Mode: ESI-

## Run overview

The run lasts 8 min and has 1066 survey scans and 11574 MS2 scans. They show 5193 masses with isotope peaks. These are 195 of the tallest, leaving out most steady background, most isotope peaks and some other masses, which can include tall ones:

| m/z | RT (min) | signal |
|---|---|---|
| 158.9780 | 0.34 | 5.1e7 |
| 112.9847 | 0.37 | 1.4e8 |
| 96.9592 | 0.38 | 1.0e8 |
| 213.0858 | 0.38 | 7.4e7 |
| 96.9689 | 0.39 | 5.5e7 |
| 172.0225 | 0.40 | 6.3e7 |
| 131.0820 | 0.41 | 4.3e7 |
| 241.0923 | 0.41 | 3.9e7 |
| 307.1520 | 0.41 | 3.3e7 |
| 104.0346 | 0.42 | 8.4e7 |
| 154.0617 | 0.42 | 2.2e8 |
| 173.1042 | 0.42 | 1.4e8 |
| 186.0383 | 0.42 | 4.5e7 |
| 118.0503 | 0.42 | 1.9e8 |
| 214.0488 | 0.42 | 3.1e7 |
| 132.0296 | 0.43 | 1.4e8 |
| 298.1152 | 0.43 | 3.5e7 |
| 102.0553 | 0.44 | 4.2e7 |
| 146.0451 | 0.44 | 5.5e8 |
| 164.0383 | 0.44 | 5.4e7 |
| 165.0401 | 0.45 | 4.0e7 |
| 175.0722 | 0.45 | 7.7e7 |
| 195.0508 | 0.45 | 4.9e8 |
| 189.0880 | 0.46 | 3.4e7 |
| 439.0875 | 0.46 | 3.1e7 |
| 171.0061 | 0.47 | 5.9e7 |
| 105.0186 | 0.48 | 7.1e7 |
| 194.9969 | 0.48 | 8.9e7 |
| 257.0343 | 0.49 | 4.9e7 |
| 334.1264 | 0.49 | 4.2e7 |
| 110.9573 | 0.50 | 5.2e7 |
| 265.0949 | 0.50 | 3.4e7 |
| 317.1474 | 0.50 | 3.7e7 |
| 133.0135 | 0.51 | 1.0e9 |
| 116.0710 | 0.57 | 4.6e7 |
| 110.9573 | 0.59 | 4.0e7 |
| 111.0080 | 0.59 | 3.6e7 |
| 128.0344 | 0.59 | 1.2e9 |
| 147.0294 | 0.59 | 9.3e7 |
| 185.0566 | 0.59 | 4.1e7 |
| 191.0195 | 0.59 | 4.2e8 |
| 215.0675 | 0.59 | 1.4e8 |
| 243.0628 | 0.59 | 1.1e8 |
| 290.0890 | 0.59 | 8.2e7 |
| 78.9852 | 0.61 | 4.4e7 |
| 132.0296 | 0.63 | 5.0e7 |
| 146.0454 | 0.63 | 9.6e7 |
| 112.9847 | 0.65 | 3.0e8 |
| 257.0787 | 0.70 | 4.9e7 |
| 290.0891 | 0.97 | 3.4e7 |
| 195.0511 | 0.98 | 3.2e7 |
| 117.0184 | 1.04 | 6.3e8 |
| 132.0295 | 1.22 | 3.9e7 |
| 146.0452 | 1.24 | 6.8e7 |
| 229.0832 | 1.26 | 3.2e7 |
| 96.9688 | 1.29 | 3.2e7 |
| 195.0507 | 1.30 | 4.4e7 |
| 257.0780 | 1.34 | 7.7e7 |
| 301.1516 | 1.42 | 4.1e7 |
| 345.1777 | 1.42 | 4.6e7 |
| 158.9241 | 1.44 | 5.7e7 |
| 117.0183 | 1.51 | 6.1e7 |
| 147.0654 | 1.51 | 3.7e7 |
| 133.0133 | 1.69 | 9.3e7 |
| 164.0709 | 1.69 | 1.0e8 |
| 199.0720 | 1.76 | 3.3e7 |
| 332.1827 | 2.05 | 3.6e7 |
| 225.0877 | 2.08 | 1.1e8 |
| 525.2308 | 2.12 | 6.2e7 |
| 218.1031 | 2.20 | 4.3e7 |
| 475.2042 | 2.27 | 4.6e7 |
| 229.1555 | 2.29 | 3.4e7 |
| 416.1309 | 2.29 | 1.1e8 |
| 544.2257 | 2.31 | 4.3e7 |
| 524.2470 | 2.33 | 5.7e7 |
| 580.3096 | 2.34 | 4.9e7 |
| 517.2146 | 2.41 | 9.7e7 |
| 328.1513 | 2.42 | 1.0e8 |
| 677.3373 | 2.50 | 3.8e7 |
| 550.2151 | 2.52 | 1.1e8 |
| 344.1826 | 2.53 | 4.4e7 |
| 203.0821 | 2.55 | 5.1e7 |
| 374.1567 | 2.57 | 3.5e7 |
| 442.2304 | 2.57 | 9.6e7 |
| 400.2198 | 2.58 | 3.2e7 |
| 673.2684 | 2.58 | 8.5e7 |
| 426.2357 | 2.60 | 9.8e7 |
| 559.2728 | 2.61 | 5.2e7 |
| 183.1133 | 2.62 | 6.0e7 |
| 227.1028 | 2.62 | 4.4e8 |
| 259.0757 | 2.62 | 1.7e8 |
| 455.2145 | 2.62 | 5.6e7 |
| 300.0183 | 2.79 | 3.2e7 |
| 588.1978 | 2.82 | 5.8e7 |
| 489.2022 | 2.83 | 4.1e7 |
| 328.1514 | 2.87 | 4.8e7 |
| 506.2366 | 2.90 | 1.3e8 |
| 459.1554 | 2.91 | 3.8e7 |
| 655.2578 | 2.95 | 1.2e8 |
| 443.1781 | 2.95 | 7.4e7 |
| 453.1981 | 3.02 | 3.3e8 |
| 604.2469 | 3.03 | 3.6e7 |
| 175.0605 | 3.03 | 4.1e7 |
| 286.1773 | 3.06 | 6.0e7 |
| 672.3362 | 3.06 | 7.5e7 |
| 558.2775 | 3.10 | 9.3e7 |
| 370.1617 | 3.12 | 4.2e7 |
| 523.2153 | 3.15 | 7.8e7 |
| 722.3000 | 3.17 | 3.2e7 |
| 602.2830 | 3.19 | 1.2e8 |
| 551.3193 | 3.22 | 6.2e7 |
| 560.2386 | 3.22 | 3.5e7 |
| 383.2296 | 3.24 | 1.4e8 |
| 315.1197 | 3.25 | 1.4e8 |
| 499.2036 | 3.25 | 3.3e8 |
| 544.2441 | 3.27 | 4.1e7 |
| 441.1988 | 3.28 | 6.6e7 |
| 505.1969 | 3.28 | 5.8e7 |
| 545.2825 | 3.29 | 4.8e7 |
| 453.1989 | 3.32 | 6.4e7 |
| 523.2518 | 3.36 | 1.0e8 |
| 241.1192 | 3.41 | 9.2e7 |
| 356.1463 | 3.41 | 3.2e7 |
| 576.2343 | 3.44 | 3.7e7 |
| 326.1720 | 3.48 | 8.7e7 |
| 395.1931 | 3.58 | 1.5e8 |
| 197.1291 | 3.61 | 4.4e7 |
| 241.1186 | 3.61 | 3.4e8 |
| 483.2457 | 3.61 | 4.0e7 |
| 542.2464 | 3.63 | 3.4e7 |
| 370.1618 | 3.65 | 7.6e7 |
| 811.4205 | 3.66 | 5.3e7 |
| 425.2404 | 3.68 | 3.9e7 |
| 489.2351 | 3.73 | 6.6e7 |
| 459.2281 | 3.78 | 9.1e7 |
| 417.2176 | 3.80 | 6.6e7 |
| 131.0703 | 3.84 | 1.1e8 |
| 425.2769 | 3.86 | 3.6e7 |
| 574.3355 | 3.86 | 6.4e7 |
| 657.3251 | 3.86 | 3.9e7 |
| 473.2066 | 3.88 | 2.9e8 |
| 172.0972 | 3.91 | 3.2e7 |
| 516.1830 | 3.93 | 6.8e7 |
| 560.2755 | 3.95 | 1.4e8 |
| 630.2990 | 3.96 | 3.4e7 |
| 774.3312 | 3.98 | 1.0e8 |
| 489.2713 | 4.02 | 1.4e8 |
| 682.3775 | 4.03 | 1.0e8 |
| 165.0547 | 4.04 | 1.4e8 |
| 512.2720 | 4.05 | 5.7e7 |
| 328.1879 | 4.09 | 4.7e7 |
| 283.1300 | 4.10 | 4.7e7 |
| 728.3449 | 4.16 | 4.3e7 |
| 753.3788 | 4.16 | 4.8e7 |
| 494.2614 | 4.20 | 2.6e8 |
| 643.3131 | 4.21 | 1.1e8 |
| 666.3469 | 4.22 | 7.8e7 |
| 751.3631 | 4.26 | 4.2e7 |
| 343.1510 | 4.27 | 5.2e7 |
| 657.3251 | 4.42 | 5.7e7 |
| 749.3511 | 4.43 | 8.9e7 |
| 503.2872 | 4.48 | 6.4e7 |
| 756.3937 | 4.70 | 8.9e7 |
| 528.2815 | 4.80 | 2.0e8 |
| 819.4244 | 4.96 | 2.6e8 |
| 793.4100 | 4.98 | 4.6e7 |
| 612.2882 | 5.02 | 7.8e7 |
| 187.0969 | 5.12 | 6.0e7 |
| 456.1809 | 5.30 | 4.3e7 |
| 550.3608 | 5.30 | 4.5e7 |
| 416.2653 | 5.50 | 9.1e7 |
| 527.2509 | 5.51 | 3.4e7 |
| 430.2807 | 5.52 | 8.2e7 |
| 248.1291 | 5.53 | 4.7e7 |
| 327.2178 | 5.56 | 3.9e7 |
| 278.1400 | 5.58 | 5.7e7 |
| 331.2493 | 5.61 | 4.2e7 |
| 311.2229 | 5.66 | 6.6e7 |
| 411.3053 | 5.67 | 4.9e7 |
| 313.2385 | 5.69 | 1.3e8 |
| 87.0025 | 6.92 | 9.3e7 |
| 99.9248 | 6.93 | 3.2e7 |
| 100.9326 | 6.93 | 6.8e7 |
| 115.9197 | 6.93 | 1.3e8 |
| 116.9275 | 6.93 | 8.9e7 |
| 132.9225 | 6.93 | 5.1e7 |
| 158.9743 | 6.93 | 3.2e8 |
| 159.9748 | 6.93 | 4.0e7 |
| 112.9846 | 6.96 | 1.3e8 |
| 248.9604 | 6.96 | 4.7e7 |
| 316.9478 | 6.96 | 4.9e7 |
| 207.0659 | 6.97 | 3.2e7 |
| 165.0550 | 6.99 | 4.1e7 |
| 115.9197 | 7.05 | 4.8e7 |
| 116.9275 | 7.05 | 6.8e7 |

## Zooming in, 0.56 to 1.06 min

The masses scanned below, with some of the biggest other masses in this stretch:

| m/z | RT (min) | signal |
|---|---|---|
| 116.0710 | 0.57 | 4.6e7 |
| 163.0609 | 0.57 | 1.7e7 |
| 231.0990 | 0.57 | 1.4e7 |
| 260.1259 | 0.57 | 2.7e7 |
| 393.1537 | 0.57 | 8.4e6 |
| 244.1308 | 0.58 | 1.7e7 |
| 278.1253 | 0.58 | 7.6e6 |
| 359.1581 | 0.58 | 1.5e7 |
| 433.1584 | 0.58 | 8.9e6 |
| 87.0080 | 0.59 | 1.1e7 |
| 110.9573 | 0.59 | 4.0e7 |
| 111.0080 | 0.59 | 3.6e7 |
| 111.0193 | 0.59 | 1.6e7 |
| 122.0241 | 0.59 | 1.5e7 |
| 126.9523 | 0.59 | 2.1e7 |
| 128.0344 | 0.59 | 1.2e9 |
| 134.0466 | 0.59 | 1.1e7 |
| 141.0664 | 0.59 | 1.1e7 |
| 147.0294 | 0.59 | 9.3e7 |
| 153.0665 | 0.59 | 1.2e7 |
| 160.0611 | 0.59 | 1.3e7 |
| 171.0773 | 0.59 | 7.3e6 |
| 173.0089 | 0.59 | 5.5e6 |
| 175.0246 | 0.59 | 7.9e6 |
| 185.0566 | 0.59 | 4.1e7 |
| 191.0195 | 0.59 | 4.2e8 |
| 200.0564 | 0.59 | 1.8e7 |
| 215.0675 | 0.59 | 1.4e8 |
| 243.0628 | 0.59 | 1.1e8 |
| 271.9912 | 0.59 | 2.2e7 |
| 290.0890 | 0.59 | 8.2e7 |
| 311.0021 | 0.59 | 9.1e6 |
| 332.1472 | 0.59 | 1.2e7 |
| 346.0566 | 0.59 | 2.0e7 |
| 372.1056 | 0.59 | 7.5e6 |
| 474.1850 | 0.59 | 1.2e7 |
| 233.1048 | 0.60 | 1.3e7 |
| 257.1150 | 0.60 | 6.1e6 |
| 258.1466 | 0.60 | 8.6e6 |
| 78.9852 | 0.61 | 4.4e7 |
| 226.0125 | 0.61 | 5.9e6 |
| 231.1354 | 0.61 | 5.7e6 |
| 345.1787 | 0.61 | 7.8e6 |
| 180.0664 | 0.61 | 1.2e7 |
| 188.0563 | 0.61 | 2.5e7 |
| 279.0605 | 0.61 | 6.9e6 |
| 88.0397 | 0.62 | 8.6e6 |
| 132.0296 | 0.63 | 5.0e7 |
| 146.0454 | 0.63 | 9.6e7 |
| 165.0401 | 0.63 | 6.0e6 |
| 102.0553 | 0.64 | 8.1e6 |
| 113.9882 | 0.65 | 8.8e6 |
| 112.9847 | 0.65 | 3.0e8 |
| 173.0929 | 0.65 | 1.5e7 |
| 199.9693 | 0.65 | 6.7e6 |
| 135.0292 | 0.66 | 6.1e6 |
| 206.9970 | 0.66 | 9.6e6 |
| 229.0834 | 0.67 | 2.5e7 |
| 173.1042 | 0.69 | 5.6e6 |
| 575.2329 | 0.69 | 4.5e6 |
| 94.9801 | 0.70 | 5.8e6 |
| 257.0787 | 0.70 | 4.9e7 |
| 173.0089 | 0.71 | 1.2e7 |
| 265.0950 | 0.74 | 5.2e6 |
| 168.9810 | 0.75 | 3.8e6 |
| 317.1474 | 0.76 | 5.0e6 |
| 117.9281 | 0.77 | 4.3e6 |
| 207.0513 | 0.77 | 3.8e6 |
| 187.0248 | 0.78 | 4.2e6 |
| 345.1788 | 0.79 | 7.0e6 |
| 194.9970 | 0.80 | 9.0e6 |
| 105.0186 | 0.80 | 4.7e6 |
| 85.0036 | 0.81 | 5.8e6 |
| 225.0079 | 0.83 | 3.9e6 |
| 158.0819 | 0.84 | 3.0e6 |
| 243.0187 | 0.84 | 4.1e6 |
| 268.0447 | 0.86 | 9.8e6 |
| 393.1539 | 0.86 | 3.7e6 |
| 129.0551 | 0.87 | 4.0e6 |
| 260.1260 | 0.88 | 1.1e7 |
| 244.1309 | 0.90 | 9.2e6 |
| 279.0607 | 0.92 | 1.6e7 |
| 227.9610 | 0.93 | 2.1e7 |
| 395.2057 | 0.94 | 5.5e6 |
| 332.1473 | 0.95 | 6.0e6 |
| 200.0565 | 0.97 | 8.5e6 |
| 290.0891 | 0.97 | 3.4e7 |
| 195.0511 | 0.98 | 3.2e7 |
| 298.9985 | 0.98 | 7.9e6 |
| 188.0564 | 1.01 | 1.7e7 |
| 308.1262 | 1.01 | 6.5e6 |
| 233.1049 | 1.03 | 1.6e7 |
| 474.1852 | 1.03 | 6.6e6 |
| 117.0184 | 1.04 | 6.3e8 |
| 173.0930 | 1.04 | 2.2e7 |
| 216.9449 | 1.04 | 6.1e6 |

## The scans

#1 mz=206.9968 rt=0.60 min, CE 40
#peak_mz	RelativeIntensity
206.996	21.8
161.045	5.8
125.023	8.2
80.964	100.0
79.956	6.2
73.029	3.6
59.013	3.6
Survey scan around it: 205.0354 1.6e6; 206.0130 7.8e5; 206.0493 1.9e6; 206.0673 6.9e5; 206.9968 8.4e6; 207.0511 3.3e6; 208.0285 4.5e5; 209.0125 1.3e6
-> C6H7O6S-; most likely C6H8O6S as [M-H]-. No structure assigned.
Candidates for C6H8O6S [M-H]-, with the chance of each:
hydroxy-[5-(hydroxymethyl)furan-2-yl]methanesulfonic acid, O=S(=O)(O)C(O)c1ccc(CO)o1: 0.31
2-(2,5-dioxooxolan-3-yl)ethanesulfonic acid, O=C1CC(CCS(=O)(=O)O)C(=O)O1: 0.05
(4-methyl-2,5-dioxooxolan-3-yl)methanesulfonic acid, CC1C(=O)OC(=O)C1CS(=O)(=O)O: 0.05
4.5-Dimethyl-3-hydroxy-2,5-dihydrofuran-2-one sulfate, CC1=C(OS(=O)(=O)O)C(=O)OC1C: 0.03
not listed: 0.56
Fragment ions:
206.996 precursor
125.023 C6H5O3- loss of H2O3S
80.964 HO3S-

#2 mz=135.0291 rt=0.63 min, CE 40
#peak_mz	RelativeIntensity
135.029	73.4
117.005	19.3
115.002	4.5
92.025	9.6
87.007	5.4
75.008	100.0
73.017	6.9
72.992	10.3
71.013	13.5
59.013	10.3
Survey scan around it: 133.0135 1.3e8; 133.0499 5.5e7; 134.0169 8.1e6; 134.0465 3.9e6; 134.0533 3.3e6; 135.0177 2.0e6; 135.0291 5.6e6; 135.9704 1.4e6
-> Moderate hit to Threonic acid, OCC(O)C(O)C(=O)O; C4H8O5 as [M-H]-. The formula is firmer than the structure.
Fragment ions:
135.029 precursor
87.007 C3H3O3- loss of CH4O2
75.008 C2H3O3- loss of C2H4O2
72.992 C2HO3- loss of C2H6O2
71.013 C3H3O2- loss of CH2O2 + H2O
59.013 C2H3O2- loss of C2H4O3

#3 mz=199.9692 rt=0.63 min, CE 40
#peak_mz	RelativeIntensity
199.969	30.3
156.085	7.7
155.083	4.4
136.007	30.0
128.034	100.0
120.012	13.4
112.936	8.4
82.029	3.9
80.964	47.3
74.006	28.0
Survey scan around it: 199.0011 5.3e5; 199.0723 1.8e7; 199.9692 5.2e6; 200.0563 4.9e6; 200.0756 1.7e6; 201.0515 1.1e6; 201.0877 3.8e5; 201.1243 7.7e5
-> The ion is C3H6NO5S2-. The spectrum may be mixed.
Fragment ions:
199.969 precursor
136.007 C3H6NO3S- loss of O2S
120.012 C3H6NO2S- loss of SO3
112.936 HO3S2- loss of C3H5NO2
80.964 HO3S-
74.006 C2H4NS-

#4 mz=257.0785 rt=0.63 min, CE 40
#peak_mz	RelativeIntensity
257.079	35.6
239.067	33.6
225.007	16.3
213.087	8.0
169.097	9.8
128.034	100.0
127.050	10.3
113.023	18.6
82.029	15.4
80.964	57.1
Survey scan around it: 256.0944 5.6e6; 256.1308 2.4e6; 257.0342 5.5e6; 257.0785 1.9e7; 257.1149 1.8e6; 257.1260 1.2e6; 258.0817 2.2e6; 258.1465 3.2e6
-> The ion is C10H13N2O6-. Class: Carboxylic acids and derivatives.
Fragment ions:
213.087 C9H13N2O4- loss of CO2
169.097 C8H13N2O2- loss of C2O4
128.034 C5H6NO3-
127.050 C5H7N2O2-
113.023 C5H5O3-
82.029 C4H4NO-

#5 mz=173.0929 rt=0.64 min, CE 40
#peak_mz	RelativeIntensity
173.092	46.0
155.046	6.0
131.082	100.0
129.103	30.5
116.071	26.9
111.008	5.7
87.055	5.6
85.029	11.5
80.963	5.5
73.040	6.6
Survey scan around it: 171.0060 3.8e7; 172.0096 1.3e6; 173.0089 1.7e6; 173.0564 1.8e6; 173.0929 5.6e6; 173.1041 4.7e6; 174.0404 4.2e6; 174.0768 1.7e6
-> C7H13N2O3-; most likely C7H14N2O3 as [M-H]-. No structure assigned.
Candidates for C7H14N2O3 [M-H]-, with the chance of each:
N-Alpha-Acetyl-Ornithine, CC(=O)NC(CCCN)C(=O)O: 0.16
2-(2-acetylhydrazinyl)-3-methylbutanoic acid, CC(=O)NNC(C(=O)O)C(C)C: 0.11
Gly-Val, CC(C)C(NC(=O)CN)C(=O)O: 0.04
not listed: 0.69
Fragment ions:
173.092 precursor
131.082 C5H11N2O2- loss of C2H2O
129.103 C6H13N2O- loss of CO2
116.071 C5H10NO2- loss of C2H3NO
87.055 C3H7N2O- loss of C4H6O2
85.029 C4H5O2- loss of C3H8N2O
73.040 C2H5N2O-

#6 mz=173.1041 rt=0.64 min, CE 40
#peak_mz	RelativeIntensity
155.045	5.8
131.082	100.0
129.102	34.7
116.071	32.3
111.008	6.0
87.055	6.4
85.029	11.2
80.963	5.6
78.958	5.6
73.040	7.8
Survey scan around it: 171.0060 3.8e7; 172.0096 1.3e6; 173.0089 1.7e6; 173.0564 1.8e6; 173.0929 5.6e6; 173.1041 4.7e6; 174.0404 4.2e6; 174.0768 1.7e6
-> C6H13N4O2-; most likely C6H14N4O2 as [M-H]-. No structure assigned. Class: Carboxylic acids and derivatives.
Candidates for C6H14N4O2 [M-H]-, with the chance of each:
Arginine, NC(N)=NCCCC(N)C(=O)O: 0.46
not listed: 0.54
Fragment ions:
131.082 C5H11N2O2- loss of CH2N2
116.071 C5H10NO2- loss of CH3N3
87.055 C3H7N2O- loss of C3H6N2O
85.029 C4H5O2- loss of C2H8N4
73.040 C2H5N2O-

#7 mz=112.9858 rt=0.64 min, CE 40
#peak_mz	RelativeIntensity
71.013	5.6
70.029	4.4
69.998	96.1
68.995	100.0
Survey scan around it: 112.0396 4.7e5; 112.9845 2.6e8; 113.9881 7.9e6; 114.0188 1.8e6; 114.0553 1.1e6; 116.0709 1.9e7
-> Tentative composition C2F3O2-. This scan alone may not settle the call.
Candidates for C2HF3O2 [M-H]-, with the chance of each:
Trifluoroacetic acid, O=C(O)C(F)(F)F: 0.33
2,2-difluoro-2-hydroxyacetyl fluoride, O=C(F)C(O)(F)F: 0.03
not listed: 0.64
Fragment ions:
68.995 CF3- loss of CO2

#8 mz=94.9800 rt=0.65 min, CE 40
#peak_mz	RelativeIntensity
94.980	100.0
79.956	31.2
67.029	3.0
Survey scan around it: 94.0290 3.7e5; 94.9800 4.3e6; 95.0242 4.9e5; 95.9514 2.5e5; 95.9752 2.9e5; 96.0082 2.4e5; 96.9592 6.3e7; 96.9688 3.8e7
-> Tentatively Methanesulfonic acid, CS(=O)(=O)O (CH4O3S, [M-H]-).
Candidates for CH4O3S [M-H]-, with the chance of each:
Methanesulfonic acid, CS(=O)(=O)O: 0.60
not listed: 0.40

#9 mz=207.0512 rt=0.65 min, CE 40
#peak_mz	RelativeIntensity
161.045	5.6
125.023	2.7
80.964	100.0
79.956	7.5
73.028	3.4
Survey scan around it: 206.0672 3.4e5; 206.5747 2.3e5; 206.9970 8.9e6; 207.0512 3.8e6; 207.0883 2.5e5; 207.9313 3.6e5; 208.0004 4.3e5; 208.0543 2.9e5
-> The ion is C7H11O7-. Some main peaks are unassigned, so the spectrum may be mixed. The spectrum may be mixed.

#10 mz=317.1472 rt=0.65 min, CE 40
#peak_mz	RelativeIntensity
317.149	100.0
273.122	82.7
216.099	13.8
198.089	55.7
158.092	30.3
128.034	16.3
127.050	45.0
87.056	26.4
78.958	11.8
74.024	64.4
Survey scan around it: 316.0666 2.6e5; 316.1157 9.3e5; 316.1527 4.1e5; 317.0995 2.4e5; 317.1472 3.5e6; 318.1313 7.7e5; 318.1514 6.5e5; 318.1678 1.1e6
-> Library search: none. Tentative formulas, best first: C10H26N2O7P- 0.24; C12H21N4O6- 0.24. Fragments with one fitting formula: 128.034 C5H6NO3-, 87.056 C3H7N2O-, 74.024 C2H4NO2-. Often a marker: 74.024 (glycinate); isomers are possible.

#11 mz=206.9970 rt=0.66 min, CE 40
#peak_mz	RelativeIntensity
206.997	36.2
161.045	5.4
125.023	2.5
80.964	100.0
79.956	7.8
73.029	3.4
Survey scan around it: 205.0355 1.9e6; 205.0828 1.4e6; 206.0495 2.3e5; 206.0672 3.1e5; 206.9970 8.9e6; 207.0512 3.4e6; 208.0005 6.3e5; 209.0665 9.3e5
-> C6H7O6S-; most likely C6H8O6S as [M-H]-. No structure assigned.
Candidates for C6H8O6S [M-H]-, with the chance of each:
hydroxy-[5-(hydroxymethyl)furan-2-yl]methanesulfonic acid, O=S(=O)(O)C(O)c1ccc(CO)o1: 0.31
2-(2,5-dioxooxolan-3-yl)ethanesulfonic acid, O=C1CC(CCS(=O)(=O)O)C(=O)O1: 0.05
(4-methyl-2,5-dioxooxolan-3-yl)methanesulfonic acid, CC1C(=O)OC(=O)C1CS(=O)(=O)O: 0.05
4.5-Dimethyl-3-hydroxy-2,5-dihydrofuran-2-one sulfate, CC1=C(OS(=O)(=O)O)C(=O)OC1C: 0.03
not listed: 0.56
Fragment ions:
206.997 precursor
80.964 HO3S-

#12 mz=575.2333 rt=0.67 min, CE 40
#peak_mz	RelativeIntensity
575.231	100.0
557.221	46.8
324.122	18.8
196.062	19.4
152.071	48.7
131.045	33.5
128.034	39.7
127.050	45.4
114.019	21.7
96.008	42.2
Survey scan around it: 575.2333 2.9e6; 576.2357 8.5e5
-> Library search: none. Tentative formulas, best first: C27H35N4O10- 0.13. Neutral losses: H2O to 557.221. Fragments with one fitting formula: 128.034 C5H6NO3-, 114.019 C4H4NO3-, 96.008 C4H2NO2-.

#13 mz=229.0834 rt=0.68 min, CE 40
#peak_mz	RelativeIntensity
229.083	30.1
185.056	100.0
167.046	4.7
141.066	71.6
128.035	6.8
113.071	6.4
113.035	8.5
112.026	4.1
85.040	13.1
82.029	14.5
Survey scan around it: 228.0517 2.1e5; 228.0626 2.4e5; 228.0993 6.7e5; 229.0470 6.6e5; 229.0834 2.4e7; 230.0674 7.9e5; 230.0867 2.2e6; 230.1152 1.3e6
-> [M-H]- of C9H14N2O5; probably CC(O)C(NC(=O)C1CCC(=O)N1)C(=O)O or a near isomer.
Fragment ions:
229.083 precursor
185.056 C7H9N2O4- loss of C2H4O
167.046 C7H7N2O3- loss of C2H6O2
141.066 C6H9N2O2- loss of C3H4O3
128.035 C5H6NO3-
113.071 C5H9N2O-
113.035 C4H5N2O2-
112.026 CH6NO5-
85.040 C3H5N2O-
82.029 C4H4NO-

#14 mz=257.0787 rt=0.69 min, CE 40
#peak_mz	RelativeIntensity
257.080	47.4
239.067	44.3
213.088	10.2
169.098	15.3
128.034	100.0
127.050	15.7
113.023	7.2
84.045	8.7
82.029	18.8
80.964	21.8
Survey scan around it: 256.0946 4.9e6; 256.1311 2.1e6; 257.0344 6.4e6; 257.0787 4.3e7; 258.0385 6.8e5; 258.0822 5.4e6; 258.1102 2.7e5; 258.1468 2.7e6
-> The ion is C10H13N2O6-.
Fragment ions:
213.088 C9H13N2O4- loss of CO2
169.098 C8H13N2O2- loss of C2O4
128.034 C5H6NO3-
127.050 C5H7N2O2-
113.023 C5H5O3-
84.045 C4H6NO-
82.029 C4H4NO-

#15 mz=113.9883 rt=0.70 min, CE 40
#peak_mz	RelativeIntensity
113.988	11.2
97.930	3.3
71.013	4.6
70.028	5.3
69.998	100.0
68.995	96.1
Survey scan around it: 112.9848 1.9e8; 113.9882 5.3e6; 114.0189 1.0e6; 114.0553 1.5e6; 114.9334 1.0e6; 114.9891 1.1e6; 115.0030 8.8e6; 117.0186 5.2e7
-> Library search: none. Formula: undetermined. Neutral losses: CO2 to 69.998.

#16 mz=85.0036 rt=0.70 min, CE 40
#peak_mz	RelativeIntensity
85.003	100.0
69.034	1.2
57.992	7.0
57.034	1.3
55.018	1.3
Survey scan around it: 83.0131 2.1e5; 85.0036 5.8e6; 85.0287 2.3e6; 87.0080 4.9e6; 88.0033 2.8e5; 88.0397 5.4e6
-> C2HN2O2-; most likely C2H2N2O2 as [M-H]-. No structure assigned.
Candidates for C2H2N2O2 [M-H]-, with the chance of each:
1-cyano-N-hydroxyformamide, N#CC(=O)NO: 0.15
1,2,4-oxadiazol-3-one, O=c1nco[nH]1: 0.06
1,2,5-oxadiazol-3-one, Oc1cnon1 (in silico): 0.03
not listed: 0.76
Fragment ions:
85.003 precursor
57.992 CNO2- loss of HCN

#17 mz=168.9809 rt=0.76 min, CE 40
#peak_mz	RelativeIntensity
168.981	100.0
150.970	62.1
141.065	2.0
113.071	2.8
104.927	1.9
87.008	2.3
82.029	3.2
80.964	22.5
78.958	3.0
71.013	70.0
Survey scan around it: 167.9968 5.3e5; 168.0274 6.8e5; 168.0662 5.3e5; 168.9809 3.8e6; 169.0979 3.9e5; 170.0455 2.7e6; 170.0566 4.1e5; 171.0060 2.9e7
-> Likely 3-sulfolactic acid, O=C(O)C(O)CS(=O)(=O)O (C3H6O6S, [M-H]-).
Candidates for C3H6O6S [M-H]-, with the chance of each:
3-sulfolactic acid, O=C(O)C(O)CS(=O)(=O)O: 0.77
not listed: 0.23
Fragment ions:
168.981 precursor
150.970 C3H3O5S- loss of H2O
80.964 HO3S- loss of C3H4O3
71.013 C3H3O2- loss of H2O4S

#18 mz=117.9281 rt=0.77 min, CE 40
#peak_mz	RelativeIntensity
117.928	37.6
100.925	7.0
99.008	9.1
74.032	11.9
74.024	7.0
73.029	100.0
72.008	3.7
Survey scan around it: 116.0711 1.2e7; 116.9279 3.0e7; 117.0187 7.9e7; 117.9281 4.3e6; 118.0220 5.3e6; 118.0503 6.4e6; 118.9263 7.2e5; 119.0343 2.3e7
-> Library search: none. Formula: undetermined. The spectrum may be mixed.

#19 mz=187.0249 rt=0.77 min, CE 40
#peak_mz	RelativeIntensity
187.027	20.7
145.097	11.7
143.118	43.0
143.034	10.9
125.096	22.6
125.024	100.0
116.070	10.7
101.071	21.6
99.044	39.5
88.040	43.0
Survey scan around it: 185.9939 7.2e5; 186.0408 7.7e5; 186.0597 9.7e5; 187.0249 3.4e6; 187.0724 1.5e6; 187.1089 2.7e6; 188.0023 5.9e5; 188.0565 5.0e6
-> C7H7O6-; most likely C7H8O6 as [M-H]-. No structure assigned. The spectrum may be mixed.

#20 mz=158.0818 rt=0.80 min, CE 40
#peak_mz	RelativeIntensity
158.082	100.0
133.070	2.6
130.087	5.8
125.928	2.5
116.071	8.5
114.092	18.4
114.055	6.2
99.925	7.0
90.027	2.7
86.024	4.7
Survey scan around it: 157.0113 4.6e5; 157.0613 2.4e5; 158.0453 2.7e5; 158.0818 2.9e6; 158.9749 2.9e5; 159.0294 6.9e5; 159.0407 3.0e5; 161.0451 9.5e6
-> The ion is C7H12NO3-.
Fragment ions:
158.082 precursor
130.087 C6H12NO2- loss of CO
116.071 C5H10NO2- loss of C2H2O
114.092 C6H12NO- loss of CO2
114.055 C5H8NO2- loss of C2H4O
86.024 C3H4NO2- loss of C4H8O

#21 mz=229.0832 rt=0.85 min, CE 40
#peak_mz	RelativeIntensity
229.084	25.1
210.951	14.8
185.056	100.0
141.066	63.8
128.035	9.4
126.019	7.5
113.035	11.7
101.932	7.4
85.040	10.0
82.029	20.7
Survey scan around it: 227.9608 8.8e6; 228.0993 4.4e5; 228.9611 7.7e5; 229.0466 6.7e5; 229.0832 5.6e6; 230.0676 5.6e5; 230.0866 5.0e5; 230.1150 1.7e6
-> [M-H]- of C9H14N2O5; a weak lead is CC(O)C(NC(=O)C1CCC(=O)N1)C(=O)O or something close to it. Class: Carboxylic acids and derivatives.
Fragment ions:
185.056 C7H9N2O4- loss of C2H4O
141.066 C6H9N2O2- loss of C3H4O3
128.035 C5H6NO3-
126.019 C5H4NO3-
113.035 C4H5N2O2-
85.040 C3H5N2O-
82.029 C4H4NO-

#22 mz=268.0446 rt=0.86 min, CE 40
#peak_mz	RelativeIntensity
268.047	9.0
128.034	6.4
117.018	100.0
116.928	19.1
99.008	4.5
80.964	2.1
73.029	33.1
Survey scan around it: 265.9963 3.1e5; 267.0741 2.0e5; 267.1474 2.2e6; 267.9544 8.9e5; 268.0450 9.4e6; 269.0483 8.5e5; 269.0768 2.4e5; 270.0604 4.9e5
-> Tentative composition C9H11NNaO7-. Another ion of the same compound would help confirm this.
Fragment ions:
128.034 C5H6NO3-
117.018 C4H5O4-
99.008 C4H3O3-
73.029 C3H5O2-

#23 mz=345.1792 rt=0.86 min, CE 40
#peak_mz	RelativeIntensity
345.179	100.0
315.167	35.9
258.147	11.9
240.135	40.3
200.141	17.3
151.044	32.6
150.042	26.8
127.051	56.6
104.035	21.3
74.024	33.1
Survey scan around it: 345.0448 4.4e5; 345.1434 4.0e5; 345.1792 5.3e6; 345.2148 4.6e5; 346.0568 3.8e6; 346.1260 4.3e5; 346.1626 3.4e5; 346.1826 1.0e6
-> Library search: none. Tentative formulas, best first: C19H25N2O4- 0.15. Neutral losses: CH2O to 315.167. Fragments with one fitting formula: 104.035 C3H6NO3-, 74.024 C2H4NO2-. Often a marker: 74.024 (glycinate); isomers are possible.

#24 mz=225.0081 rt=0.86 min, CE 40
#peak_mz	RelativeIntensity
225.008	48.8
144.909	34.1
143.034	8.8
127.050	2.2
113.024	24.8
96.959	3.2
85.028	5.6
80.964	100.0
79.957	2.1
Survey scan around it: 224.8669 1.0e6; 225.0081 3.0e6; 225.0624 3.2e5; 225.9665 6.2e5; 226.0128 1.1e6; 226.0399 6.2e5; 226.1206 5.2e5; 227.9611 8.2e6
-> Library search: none. Formula: undetermined. Fragments with one fitting formula: 113.024 C5H5O3-, 85.028 C4H5O2-. Often a marker: 113.024 (hexuronic acid or hexose fragment); isomers are possible.

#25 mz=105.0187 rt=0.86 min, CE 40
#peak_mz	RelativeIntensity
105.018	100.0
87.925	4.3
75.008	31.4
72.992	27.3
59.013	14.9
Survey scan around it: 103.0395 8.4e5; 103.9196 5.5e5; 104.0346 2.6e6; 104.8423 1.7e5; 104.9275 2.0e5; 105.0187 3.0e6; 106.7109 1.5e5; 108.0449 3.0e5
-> Tentative composition C3H5O4-.
Fragment ions:
105.018 precursor
75.008 C2H3O3- loss of CH2O
72.992 C2HO3- loss of CH4O
59.013 C2H3O2- loss of CH2O2

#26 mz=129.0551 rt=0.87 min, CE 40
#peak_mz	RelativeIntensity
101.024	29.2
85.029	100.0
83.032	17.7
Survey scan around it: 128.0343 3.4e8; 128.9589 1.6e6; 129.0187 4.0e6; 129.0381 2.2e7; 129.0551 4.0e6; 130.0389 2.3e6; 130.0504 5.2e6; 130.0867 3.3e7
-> C6H9O3-; most likely C6H10O3 as [M-H]-. No structure assigned. The spectrum may be mixed.
Candidates for C6H10O3 [M-H]-, with the chance of each:
4-methyl-2-oxopentanoic acid, CC(C)CC(=O)C(=O)O: 0.25
4-hydroxy-2-methylidenepentanoic acid, C=C(CC(C)O)C(=O)O: 0.13
2-Oxohexanoic acid, CCCCC(=O)C(=O)O: 0.06
2-ethenoxybutanoic acid, C=COC(CC)C(=O)O: 0.04
not listed: 0.52
Fragment ions:
101.024 C4H5O3- loss of C2H4
85.029 C4H5O2- loss of C2H4O

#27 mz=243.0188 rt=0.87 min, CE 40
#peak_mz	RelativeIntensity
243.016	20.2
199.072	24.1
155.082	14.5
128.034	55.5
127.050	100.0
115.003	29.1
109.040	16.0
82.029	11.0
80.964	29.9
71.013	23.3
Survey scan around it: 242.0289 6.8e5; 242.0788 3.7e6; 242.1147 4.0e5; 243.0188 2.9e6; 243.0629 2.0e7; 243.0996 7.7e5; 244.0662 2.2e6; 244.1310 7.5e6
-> Tentative composition C6H11O8S-. Some main peaks are unassigned, so the spectrum may be mixed. The spectrum may be mixed.

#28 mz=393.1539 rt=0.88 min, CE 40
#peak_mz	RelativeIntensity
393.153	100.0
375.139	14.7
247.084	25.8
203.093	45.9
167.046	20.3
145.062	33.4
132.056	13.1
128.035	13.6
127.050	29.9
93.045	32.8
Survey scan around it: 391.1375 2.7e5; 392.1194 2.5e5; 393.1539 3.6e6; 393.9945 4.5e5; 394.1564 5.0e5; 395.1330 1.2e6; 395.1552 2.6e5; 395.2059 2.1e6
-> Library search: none. Formula: undetermined. Neutral losses: H2O to 375.139.

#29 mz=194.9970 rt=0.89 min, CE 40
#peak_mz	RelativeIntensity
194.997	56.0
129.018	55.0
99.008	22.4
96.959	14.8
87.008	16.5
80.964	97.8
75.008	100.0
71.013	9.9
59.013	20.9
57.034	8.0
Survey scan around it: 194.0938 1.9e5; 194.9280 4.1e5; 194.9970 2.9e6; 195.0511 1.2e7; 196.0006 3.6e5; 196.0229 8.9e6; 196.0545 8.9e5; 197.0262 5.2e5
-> C5H7O6S-; most likely C5H8O6S as [M-H]-. No structure assigned. The spectrum may be mixed.
Fragment ions:
194.997 precursor
129.018 C5H5O4- loss of H2O2S
99.008 C4H3O3- loss of CH4O3S
96.959 HO4S- loss of C5H6O2
87.008 C3H3O3-
80.964 HO3S-
75.008 C2H3O3-
71.013 C3H3O2-
59.013 C2H3O2-
57.034 C3H5O-

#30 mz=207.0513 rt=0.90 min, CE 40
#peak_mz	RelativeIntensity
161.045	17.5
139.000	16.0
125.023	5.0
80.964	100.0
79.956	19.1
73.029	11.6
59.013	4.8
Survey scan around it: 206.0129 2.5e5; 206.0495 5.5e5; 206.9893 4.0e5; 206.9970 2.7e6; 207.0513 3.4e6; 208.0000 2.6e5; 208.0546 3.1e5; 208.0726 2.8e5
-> The ion is C7H11O7-. Some main peaks are unassigned, so the spectrum may be mixed.

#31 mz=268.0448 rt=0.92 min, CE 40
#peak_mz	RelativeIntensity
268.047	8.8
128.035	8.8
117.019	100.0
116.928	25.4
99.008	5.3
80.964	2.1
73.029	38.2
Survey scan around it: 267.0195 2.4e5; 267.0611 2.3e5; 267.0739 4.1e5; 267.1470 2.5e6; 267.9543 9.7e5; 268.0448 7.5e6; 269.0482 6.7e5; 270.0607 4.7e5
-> Tentative composition C9H11NNaO7-. Another ion of the same compound would help confirm this.
Fragment ions:
128.035 C5H6NO3-
117.019 C4H5O4-
99.008 C4H3O3-
73.029 C3H5O2-

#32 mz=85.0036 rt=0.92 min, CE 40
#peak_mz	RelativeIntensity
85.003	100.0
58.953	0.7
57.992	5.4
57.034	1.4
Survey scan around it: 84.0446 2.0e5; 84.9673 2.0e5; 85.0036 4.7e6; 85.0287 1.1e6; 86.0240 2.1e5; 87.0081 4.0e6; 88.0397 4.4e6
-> C2HN2O2-; most likely C2H2N2O2 as [M-H]-. No structure assigned. This scan alone may not settle the call.
Candidates for C2H2N2O2 [M-H]-, with the chance of each:
1-cyano-N-hydroxyformamide, N#CC(=O)NO: 0.13
1,2,4-oxadiazol-3-one, O=c1nco[nH]1: 0.06
1,2,5-oxadiazol-3-one, Oc1cnon1 (in silico): 0.03
not listed: 0.78
Fragment ions:
85.003 precursor
57.992 CNO2- loss of HCN

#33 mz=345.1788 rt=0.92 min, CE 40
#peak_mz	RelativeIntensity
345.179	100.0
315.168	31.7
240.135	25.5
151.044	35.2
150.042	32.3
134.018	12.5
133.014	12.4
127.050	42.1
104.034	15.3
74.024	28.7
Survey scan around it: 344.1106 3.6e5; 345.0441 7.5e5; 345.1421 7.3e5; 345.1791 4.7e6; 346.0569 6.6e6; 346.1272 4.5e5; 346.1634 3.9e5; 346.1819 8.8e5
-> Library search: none. Formula: undetermined. Neutral losses: CH2O to 315.168. Fragments with one fitting formula: 104.034 C3H6NO3-, 74.024 C2H4NO2-. Often a marker: 74.024 (glycinate); isomers are possible.

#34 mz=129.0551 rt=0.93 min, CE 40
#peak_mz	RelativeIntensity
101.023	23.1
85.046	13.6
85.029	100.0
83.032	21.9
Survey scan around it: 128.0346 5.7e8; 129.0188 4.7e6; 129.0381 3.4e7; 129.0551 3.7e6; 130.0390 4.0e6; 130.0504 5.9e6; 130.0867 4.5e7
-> C6H9O3-; most likely C6H10O3 as [M-H]-. No structure assigned. The spectrum may be mixed.
Candidates for C6H10O3 [M-H]-, with the chance of each:
4-methyl-2-oxopentanoic acid, CC(C)CC(=O)C(=O)O: 0.25
4-hydroxy-2-methylidenepentanoic acid, C=C(CC(C)O)C(=O)O: 0.13
2-Oxohexanoic acid, CCCCC(=O)C(=O)O: 0.06
2-ethenoxybutanoic acid, C=COC(CC)C(=O)O: 0.04
not listed: 0.52
Fragment ions:
101.023 C4H5O3- loss of C2H4
85.029 C4H5O2- loss of C2H4O

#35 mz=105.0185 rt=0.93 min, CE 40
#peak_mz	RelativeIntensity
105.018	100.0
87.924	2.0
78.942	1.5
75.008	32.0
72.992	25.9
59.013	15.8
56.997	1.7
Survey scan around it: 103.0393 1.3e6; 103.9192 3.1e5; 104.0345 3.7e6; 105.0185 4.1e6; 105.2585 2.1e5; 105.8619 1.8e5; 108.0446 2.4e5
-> Tentative composition C3H5O4-.
Fragment ions:
105.018 precursor
75.008 C2H3O3- loss of CH2O
72.992 C2HO3- loss of CH4O
59.013 C2H3O2- loss of CH2O2
56.997 C2HO2- loss of CH4O2

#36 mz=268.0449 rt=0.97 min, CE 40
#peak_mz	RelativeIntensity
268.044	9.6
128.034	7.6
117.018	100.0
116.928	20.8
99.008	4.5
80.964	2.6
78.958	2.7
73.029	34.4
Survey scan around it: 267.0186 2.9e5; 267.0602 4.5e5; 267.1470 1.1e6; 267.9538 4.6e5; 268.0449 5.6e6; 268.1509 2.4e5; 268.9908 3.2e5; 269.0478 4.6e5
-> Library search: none. Tentative formulas, best first: C11H10NO7- 0.89. If right, neutral C11H11NO7, [M-H]-. If C11H10NO7-: assigned product ions: 128.034 C5H6NO3-, 117.018 C4H5O4-, 99.008 C4H3O3-, 73.029 C3H5O2-.

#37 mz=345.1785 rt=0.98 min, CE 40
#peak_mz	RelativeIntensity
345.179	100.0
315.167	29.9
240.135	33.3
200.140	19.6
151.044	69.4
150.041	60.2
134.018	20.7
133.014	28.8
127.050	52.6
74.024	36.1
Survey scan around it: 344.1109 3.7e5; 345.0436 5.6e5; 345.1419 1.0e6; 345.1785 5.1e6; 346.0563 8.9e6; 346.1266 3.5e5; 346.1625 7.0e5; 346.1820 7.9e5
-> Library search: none. Formula: undetermined. Neutral losses: CH2O to 315.167. Fragments with one fitting formula: 74.024 C2H4NO2-. Often a marker: 74.024 (glycinate); isomers are possible.

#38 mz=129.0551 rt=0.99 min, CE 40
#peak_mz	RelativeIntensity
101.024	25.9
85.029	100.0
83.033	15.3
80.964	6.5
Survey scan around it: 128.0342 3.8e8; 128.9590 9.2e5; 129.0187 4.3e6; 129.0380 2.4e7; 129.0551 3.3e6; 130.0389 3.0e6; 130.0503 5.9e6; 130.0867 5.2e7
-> C6H9O3-; most likely C6H10O3 as [M-H]-. No structure assigned. The spectrum may be mixed.
Candidates for C6H10O3 [M-H]-, with the chance of each:
4-methyl-2-oxopentanoic acid, CC(C)CC(=O)C(=O)O: 0.25
4-hydroxy-2-methylidenepentanoic acid, C=C(CC(C)O)C(=O)O: 0.13
2-Oxohexanoic acid, CCCCC(=O)C(=O)O: 0.06
2-ethenoxybutanoic acid, C=COC(CC)C(=O)O: 0.04
not listed: 0.52
Fragment ions:
101.024 C4H5O3- loss of C2H4
85.029 C4H5O2- loss of C2H4O

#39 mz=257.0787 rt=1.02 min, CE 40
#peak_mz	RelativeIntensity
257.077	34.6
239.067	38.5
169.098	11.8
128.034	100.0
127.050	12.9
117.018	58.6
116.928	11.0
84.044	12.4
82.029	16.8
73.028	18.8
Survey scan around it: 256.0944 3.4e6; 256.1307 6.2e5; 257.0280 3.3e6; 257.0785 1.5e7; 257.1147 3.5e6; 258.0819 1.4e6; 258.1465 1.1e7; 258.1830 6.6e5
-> The ion is C10H13N2O6-. Class: Carboxylic acids and derivatives.
Fragment ions:
257.077 precursor
239.067 C10H11N2O5- loss of H2O
169.098 C8H13N2O2- loss of C2O4
128.034 C5H6NO3-
127.050 C5H7N2O2-
117.018 C4H5O4-
84.044 C4H6NO-
82.029 C4H4NO-
73.028 C3H5O2-

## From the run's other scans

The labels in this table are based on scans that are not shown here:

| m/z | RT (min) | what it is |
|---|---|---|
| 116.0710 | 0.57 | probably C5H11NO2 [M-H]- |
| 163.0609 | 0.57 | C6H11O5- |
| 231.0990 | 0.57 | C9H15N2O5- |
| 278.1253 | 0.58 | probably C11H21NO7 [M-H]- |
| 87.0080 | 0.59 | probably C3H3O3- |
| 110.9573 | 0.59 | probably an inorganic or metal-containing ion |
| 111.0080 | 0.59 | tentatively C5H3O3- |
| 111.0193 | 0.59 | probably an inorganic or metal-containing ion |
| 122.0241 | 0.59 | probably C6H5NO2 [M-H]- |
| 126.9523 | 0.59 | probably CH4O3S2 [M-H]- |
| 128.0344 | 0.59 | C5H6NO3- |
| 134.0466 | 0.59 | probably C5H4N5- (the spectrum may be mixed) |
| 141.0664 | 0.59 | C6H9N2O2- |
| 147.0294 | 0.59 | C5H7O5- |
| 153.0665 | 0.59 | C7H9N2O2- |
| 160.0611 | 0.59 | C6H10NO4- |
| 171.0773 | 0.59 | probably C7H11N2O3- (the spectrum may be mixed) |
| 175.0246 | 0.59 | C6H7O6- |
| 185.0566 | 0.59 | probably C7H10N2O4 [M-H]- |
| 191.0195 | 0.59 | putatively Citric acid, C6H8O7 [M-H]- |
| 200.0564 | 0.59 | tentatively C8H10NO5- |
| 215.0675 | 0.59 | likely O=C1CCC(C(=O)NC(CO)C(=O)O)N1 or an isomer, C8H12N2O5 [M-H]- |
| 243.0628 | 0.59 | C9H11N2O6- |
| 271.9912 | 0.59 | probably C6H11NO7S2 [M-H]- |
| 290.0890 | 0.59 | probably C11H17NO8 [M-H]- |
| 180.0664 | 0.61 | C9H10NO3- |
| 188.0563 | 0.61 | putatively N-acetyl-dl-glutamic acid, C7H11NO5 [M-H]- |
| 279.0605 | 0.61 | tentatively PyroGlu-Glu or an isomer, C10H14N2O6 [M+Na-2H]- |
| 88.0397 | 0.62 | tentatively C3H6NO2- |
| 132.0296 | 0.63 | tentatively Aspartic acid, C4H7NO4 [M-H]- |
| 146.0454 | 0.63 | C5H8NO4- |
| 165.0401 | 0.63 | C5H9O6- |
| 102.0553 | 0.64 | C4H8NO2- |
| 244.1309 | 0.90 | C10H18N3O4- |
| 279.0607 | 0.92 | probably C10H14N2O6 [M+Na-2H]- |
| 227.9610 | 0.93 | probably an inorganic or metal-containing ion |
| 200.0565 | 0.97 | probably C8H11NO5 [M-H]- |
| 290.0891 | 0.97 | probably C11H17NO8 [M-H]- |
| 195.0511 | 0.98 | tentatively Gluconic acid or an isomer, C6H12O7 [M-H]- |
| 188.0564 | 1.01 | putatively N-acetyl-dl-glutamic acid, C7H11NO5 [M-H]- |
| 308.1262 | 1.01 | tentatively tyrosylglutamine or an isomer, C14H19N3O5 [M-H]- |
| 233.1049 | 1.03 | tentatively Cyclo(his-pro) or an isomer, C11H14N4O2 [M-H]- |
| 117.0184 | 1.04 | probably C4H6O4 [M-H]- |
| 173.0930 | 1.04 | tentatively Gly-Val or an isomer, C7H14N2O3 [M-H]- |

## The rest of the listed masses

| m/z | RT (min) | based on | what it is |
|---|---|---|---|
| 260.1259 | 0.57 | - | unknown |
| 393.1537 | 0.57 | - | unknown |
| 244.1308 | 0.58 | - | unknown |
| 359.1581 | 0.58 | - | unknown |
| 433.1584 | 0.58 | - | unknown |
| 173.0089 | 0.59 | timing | probably [M-H-H2O]- of the molecule that gives 191.0195 (putatively Citric acid) |
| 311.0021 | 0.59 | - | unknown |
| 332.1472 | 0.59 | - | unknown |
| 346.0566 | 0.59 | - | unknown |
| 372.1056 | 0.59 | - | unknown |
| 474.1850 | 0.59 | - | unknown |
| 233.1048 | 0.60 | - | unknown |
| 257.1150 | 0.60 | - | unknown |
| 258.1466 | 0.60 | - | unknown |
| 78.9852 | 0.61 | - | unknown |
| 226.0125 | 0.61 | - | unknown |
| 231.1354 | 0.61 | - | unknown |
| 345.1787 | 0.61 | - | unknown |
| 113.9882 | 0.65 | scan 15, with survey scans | probably an isotope peak of 112.9847 |
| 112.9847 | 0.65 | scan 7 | tentatively C2F3O2- |
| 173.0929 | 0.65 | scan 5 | probably C7H14N2O3 [M-H]- |
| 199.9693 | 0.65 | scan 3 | C3H6NO5S2- (the spectrum may be mixed) |
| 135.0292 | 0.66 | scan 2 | tentatively Threonic acid or an isomer, C4H8O5 [M-H]- |
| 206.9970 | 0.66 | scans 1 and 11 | probably C6H8O6S [M-H]- |
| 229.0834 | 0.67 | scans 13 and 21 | likely CC(O)C(NC(=O)C1CCC(=O)N1)C(=O)O or an isomer, C9H14N2O5 [M-H]- |
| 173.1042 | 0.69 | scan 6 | probably C6H14N4O2 [M-H]- |
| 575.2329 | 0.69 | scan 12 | unknown |
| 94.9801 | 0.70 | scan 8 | tentatively Methanesulfonic acid, CH4O3S [M-H]-, usually a lab contaminant |
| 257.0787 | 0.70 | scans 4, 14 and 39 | C10H13N2O6- |
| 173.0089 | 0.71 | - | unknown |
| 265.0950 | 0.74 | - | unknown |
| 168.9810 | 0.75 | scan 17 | likely 3-sulfolactic acid, C3H6O6S [M-H]- |
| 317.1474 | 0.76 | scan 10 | unknown |
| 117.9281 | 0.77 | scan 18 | unknown |
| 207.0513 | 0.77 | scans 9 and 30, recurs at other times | probably C7H11O7- (the spectrum may be mixed) (perhaps background, or a peak's tail) |
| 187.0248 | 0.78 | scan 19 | probably C7H8O6 [M-H]- (the spectrum may be mixed) |
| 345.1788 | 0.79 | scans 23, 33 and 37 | unknown |
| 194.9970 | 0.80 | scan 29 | probably C5H8O6S [M-H]- (the spectrum may be mixed) |
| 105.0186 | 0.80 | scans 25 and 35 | tentatively C3H5O4- |
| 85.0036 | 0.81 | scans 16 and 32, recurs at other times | probably C2H2N2O2 [M-H]- (perhaps background, or a peak's tail) |
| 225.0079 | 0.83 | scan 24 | unknown |
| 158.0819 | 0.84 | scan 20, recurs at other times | C7H12NO3- (perhaps background, or a peak's tail) |
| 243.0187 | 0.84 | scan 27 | tentatively C6H11O8S- (the spectrum may be mixed) |
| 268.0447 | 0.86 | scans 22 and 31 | tentatively C9H11NNaO7- |
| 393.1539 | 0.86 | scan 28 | unknown |
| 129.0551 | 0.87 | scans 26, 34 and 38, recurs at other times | probably C6H10O3 [M-H]- (the spectrum may be mixed) (perhaps background, or a peak's tail) |
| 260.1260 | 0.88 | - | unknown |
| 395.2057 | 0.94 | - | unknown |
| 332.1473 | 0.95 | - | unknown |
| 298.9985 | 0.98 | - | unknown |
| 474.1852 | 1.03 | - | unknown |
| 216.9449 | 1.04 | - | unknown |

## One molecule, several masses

- At 0.59 min, 2 masses probably come from one molecule, putatively Citric acid (C6H8O7): 191.0195 [M-H]- and 173.0089 [M-H-H2O]-.